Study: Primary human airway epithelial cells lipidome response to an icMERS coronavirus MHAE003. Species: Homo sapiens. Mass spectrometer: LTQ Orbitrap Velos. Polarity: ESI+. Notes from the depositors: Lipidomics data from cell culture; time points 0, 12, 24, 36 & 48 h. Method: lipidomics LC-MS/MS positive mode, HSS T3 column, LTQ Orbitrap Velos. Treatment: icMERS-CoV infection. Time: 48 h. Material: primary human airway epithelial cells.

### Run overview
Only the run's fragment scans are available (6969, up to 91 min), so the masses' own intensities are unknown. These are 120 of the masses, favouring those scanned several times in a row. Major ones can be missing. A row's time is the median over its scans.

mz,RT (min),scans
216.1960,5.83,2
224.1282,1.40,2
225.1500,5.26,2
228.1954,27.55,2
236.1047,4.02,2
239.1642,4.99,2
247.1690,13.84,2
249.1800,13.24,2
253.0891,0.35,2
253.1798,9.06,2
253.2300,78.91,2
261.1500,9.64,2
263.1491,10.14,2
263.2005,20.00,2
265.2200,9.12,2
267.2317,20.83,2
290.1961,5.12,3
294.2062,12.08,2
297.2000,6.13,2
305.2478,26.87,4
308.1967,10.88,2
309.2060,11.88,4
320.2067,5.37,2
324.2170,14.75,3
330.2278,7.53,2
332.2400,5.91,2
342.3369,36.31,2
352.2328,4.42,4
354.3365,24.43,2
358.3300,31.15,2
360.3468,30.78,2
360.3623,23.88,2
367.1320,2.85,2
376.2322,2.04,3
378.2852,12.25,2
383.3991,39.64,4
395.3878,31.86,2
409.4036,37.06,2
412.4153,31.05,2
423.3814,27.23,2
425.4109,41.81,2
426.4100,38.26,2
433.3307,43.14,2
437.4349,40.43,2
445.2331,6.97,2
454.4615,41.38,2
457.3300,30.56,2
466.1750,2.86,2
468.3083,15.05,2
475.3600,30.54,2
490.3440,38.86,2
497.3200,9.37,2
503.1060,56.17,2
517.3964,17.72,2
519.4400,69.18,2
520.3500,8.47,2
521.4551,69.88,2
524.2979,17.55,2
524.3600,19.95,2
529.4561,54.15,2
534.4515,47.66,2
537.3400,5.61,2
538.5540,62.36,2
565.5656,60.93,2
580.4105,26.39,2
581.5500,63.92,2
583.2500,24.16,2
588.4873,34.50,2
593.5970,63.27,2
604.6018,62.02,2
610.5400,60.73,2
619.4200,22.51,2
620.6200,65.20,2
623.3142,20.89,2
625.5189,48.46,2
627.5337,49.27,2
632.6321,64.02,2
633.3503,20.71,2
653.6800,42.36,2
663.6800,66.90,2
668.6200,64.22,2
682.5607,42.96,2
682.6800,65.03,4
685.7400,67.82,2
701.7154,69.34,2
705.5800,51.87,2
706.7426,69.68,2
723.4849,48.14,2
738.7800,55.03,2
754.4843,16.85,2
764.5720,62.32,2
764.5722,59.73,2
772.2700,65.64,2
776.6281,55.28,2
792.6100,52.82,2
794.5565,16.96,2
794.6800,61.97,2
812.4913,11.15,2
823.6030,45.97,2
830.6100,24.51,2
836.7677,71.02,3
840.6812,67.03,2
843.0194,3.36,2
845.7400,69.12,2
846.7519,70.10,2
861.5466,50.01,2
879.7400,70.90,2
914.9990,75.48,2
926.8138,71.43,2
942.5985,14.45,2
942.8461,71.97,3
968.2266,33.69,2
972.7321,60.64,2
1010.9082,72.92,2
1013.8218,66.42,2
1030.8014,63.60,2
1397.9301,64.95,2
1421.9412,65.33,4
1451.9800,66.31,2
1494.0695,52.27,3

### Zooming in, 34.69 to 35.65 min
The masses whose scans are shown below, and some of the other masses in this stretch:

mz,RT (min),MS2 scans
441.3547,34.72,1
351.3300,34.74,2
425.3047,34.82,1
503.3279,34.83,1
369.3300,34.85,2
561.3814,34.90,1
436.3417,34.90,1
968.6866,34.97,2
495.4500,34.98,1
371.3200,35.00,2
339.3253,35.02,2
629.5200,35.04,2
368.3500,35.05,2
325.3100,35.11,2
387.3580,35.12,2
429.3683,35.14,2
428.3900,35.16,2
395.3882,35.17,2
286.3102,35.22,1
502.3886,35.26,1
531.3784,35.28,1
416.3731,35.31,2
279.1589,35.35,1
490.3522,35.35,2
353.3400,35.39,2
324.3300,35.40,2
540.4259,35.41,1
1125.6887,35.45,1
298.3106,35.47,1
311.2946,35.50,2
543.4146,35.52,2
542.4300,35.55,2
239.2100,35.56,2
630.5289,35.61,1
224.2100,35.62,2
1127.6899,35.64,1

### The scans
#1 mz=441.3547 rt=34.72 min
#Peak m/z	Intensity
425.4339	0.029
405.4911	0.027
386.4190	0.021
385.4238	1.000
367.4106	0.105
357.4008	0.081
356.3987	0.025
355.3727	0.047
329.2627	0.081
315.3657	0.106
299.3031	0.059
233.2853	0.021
Best ion formula, uncertain: C24H50NaO5+. This ion alone may not settle the call. Much of the strong signal is not assigned to this ion.

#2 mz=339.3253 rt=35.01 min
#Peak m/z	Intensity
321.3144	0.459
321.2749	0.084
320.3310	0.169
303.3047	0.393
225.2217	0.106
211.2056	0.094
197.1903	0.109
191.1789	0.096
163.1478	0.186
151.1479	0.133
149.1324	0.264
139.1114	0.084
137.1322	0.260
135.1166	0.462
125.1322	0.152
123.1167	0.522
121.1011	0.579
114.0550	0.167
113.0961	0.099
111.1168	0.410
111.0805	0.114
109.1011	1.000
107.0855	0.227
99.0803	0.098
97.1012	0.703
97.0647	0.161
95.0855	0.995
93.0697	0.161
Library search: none. Formula: undetermined. Mass differences fit H2O to 321.3144, 2 H2O to 303.3047. Low-mass fragments fit 151.1479 C11H19+, 137.1322 C10H17+, 135.1166 C10H15+, 125.1322 C9H17+, 123.1167 C9H15+, 121.1011 C9H13+, 114.0550 C5H8NO2+, 113.0961 C7H13O+, 111.1168 C8H15+, 111.0805 C7H11O+, 109.1011 C8H13+, 107.0855 C8H11+, 97.1012 C7H13+, 95.0855 C7H11+, 93.0697 C7H9+.

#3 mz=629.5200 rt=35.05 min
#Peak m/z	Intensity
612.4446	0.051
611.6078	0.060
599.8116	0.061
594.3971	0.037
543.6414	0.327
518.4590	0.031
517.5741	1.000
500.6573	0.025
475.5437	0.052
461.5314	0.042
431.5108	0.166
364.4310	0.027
Likely inorganic or metal-containing ion. (p = 0.65)

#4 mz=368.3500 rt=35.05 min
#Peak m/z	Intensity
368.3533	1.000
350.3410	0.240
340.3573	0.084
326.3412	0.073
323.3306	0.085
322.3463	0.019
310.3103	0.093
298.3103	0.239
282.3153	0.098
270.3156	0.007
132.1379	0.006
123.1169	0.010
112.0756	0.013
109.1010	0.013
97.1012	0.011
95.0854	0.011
Best ion formula, uncertain: C23H46NO2+. A better scan would help confirm this. (p = 0.70).
Peaks:
  95.0854 = C7H11+
  97.1012 = C7H13+
  109.1010 = C8H13+
  112.0756 = C6H10NO+
  282.3153 = C19H40N+ (loss of C4H6O2)
  298.3103 = C19H40NO+ (loss of C4H6O)
  310.3103 = C20H40NO+ (loss of C3H6O)
  322.3463 = C22H44N+ (loss of CH2O2)
  323.3306 = C22H43O+ (loss of CH3NO)
  326.3412 = C21H44NO+ (loss of C2H2O)
  340.3573 = C22H46NO+ (loss of CO)
  350.3410 = C23H44NO+ (loss of H2O)
  368.3533 = C23H46NO2+ precursor

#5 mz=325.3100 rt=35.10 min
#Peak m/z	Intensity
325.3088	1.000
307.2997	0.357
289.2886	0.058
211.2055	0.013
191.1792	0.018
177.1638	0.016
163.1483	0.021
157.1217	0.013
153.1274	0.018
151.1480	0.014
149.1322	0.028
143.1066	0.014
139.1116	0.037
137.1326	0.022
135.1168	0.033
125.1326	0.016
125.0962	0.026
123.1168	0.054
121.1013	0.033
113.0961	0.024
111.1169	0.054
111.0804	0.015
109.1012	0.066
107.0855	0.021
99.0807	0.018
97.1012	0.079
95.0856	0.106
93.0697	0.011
Likely formula C21H40O2 ([M+H]+, ion C21H41O2+). (p = 0.94). Class: Fatty Acyls.
Peaks:
  95.0856 = C7H11+
  97.1012 = C7H13+
  99.0807 = C6H11O+
  107.0855 = C8H11+
  109.1012 = C8H13+
  111.0804 = C7H11O+
  111.1169 = C8H15+
  113.0961 = C7H13O+
  121.1013 = C9H13+
  123.1168 = C9H15+
  125.0962 = C8H13O+
  125.1326 = C9H17+
  135.1168 = C10H15+
  137.1326 = C10H17+
  139.1116 = C9H15O+
  149.1322 = C11H17+
  153.1274 = C10H17O+
  163.1483 = C12H19+
  177.1638 = C13H21+
  289.2886 = C21H37+ (loss of 2 H2O)
  307.2997 = C21H39O+ (loss of H2O)
  325.3088 = C21H41O2+ precursor

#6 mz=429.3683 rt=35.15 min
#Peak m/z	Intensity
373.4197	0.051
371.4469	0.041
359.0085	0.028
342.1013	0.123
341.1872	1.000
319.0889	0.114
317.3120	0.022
Best ion formula, uncertain: C27H50NaO2+. This ion alone may not settle the call. Much of the strong signal is not assigned to this ion.

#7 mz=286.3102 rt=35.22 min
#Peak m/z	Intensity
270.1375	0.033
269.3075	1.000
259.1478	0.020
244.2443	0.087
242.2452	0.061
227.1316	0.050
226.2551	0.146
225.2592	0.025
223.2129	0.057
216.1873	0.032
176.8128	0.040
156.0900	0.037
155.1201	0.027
Best ion formula, uncertain: C18H40NO+. (p = 0.80)

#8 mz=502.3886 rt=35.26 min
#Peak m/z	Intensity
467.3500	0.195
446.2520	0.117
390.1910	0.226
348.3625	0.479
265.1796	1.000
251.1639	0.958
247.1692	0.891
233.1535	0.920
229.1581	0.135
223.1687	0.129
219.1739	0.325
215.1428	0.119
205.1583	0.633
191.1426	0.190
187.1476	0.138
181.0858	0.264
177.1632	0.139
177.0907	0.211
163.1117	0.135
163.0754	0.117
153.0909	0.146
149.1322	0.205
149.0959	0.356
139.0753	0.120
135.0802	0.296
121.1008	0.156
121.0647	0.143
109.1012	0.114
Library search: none. Ranked ion formulas (unconfirmed): C31H52NO4+ 0.87. Under C31H52NO4+: assigned ions: 467.3500 C31H47O3+, 348.3625 C24H46N+, 265.1796 C16H25O3+, 251.1639 C15H23O3+, 247.1692 C16H23O2+, 233.1535 C15H21O2+, 229.1581 C16H21O+, 223.1687 C14H23O2+, 219.1739 C15H23O+, 215.1428 C15H19O+, 205.1583 C14H21O+, 191.1426 C13H19O+, 187.1476 C14H19+, 181.0858 C10H13O3+, 177.1632 C13H21+, 177.0907 C11H13O2+, 163.1117 C11H15O+, 163.0754 C10H11O2+, 153.0909 C9H13O2+, 149.1322 C11H17+, 149.0959 C10H13O+, 139.0753 C8H11O2+, 135.0802 C9H11O+, 121.1008 C9H13+, 121.0647 C8H9O+, 109.1012 C8H13+.

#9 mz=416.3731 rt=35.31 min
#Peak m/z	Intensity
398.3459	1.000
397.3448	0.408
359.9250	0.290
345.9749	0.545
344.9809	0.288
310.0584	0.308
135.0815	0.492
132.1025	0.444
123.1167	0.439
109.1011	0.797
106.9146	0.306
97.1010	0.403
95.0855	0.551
Best ion formula, uncertain: C24H50NO4+.

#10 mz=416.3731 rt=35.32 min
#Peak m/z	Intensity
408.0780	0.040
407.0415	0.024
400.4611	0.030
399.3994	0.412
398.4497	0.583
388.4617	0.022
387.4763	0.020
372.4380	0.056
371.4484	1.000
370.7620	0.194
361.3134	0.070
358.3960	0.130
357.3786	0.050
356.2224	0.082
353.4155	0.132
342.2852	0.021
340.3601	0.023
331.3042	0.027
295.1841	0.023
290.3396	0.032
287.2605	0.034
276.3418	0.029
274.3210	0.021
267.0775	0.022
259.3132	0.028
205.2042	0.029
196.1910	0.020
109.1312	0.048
Best ion formula, uncertain: C24H50NO4+. A better scan would help confirm this. Much of the strong signal is not assigned to this ion.

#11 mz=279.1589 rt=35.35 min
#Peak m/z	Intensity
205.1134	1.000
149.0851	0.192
Best ion formula, uncertain: C16H23O4+. A better scan would help confirm this. Much of the strong signal is not assigned to this ion.

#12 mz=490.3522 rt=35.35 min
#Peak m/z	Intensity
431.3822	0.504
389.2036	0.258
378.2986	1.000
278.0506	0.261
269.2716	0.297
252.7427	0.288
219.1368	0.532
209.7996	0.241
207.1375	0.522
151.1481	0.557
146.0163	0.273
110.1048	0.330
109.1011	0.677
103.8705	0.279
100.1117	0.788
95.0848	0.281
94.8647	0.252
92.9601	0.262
Best ion formula, uncertain: C29H48NO5+. (p = 0.61).
Peaks:
  95.0848 = C7H11+
  100.1117 = C6H14N+
  109.1011 = C8H13+
  151.1481 = C11H19+
  207.1375 = C13H19O2+
  219.1368 = C14H19O2+
  378.2986 = C23H40NO3+

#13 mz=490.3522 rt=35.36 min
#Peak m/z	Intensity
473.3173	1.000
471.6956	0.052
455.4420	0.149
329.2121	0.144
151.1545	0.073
Best ion formula, uncertain: C29H48NO5+.

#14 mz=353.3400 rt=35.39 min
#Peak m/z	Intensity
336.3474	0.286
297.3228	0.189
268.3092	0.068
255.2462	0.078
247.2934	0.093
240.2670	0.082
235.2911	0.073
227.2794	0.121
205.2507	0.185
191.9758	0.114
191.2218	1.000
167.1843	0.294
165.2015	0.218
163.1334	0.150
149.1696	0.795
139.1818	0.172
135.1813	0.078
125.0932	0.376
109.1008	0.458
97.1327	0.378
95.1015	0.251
Ion formula C23H45O2+; adduct and structure open. A better scan would help confirm this. Much of the strong signal is not assigned to this ion.

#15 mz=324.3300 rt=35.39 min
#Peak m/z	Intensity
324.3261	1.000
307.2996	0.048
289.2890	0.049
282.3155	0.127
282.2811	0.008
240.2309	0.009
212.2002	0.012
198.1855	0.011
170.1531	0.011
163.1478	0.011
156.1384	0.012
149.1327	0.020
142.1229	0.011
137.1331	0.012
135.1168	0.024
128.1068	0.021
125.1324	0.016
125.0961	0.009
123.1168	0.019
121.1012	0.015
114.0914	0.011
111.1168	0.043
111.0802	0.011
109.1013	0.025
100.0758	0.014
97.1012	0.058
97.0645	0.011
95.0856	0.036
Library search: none. Formula: undetermined. Low-mass fragments fit 123.1168 C9H15+, 121.1012 C9H13+, 114.0914 C6H12NO+, 111.1168 C8H15+, 109.1013 C8H13+, 100.0758 C5H10NO+, 97.1012 C7H13+, 95.0856 C7H11+.

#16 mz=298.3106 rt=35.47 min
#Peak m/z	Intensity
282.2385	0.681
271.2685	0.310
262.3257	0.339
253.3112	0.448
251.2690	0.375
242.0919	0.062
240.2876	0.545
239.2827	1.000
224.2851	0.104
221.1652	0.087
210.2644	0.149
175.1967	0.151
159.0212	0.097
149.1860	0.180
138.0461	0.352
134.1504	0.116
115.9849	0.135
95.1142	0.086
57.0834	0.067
Best ion formula, uncertain: C19H40NO+. Much of the strong signal is not assigned to this ion.

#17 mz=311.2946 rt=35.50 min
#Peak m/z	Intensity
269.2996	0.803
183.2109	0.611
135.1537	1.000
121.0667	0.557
Best ion formula, uncertain: C20H39O2+. Much of the strong signal is not assigned to this ion.

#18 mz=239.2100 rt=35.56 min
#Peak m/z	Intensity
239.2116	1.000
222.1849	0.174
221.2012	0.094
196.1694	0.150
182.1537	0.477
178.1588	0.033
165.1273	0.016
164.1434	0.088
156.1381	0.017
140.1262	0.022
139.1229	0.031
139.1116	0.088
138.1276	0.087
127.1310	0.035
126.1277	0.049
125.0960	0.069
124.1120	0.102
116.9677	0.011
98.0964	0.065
Likely formula C14H26N2O ([M+H]+, ion C14H27N2O+). (p = 0.71).
Peaks:
  98.0964 = C6H12N+
  124.1120 = C8H14N+
  125.0960 = C8H13O+
  126.1277 = C8H16N+
  138.1276 = C9H16N+
  139.1116 = C9H15O+
  139.1229 = C8H15N2+
  164.1434 = C11H18N+ (loss of C3H9NO)
  178.1588 = C12H20N+ (loss of C2H7NO)
  182.1537 = C11H20NO+ (loss of C3H7N)
  196.1694 = C12H22NO+ (loss of C2H5N)
  221.2012 = C14H25N2+ (loss of H2O)
  222.1849 = C14H24NO+ (loss of NH3)
  239.2116 = C14H27N2O+ precursor

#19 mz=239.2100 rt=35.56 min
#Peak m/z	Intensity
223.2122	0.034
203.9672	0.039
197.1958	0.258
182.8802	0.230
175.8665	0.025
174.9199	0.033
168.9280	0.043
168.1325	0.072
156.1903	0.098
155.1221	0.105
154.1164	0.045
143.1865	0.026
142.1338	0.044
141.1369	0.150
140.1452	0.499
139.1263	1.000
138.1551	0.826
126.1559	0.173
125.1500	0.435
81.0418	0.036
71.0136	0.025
Ion formula C14H27N2O+; adduct and structure open. A better scan would help confirm this. Much of the strong signal is not assigned to this ion.

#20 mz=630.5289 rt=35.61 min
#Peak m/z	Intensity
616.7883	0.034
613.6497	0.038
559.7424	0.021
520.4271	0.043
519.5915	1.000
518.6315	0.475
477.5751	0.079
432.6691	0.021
Likely inorganic or metal-containing ion. (p = 0.65)

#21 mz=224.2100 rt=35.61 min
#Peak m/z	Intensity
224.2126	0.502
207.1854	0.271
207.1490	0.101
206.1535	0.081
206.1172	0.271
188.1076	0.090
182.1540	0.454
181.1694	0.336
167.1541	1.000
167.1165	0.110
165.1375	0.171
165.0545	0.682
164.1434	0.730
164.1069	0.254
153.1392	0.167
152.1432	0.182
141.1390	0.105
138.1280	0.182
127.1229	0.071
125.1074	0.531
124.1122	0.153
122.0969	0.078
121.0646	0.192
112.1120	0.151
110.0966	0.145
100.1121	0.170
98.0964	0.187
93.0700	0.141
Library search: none. Formula: undetermined. Mass differences fit C3H9N to 165.1375. Low-mass fragments fit 167.1541 C10H19N2+, 152.1432 C10H18N+, 100.1121 C6H14N+.

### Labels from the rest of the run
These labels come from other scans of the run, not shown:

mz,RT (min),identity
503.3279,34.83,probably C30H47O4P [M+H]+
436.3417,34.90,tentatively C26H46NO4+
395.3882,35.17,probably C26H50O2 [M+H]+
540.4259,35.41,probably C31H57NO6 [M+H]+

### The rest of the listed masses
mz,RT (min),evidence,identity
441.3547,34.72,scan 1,tentatively C24H50NaO5+ (the spectrum may be mixed)
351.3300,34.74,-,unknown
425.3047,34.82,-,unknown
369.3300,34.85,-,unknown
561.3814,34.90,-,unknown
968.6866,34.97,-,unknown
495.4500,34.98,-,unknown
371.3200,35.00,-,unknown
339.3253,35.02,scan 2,unknown
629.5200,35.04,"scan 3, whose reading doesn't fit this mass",unknown
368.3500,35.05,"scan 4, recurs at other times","tentatively C23H46NO2+ (perhaps background, or a peak's tail)"
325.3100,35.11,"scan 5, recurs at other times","probably C21H40O2 [M+H]+ (perhaps background, or a peak's tail)"
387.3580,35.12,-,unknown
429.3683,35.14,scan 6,tentatively C27H50NaO2+ (the spectrum may be mixed)
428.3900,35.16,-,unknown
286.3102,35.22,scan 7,tentatively C18H40NO+
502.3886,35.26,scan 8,unknown
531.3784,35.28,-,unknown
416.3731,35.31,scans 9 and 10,tentatively C24H50NO4+
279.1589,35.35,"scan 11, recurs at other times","tentatively C16H23O4+ (the spectrum may be mixed) (perhaps background, or a peak's tail)"
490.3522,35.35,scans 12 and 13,tentatively C29H48NO5+
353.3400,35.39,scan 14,probably C23H45O2+ (the spectrum may be mixed)
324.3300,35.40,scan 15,unknown
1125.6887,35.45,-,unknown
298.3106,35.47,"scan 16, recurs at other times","tentatively C19H40NO+ (the spectrum may be mixed) (perhaps background, or a peak's tail)"
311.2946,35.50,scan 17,tentatively C20H39O2+ (the spectrum may be mixed)
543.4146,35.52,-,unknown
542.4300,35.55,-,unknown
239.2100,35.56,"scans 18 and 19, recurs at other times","probably C14H26N2O [M+H]+ (perhaps background, or a peak's tail)"
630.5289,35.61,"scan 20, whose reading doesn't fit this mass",unknown
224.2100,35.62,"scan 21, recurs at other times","unknown (perhaps background, or a peak's tail)"
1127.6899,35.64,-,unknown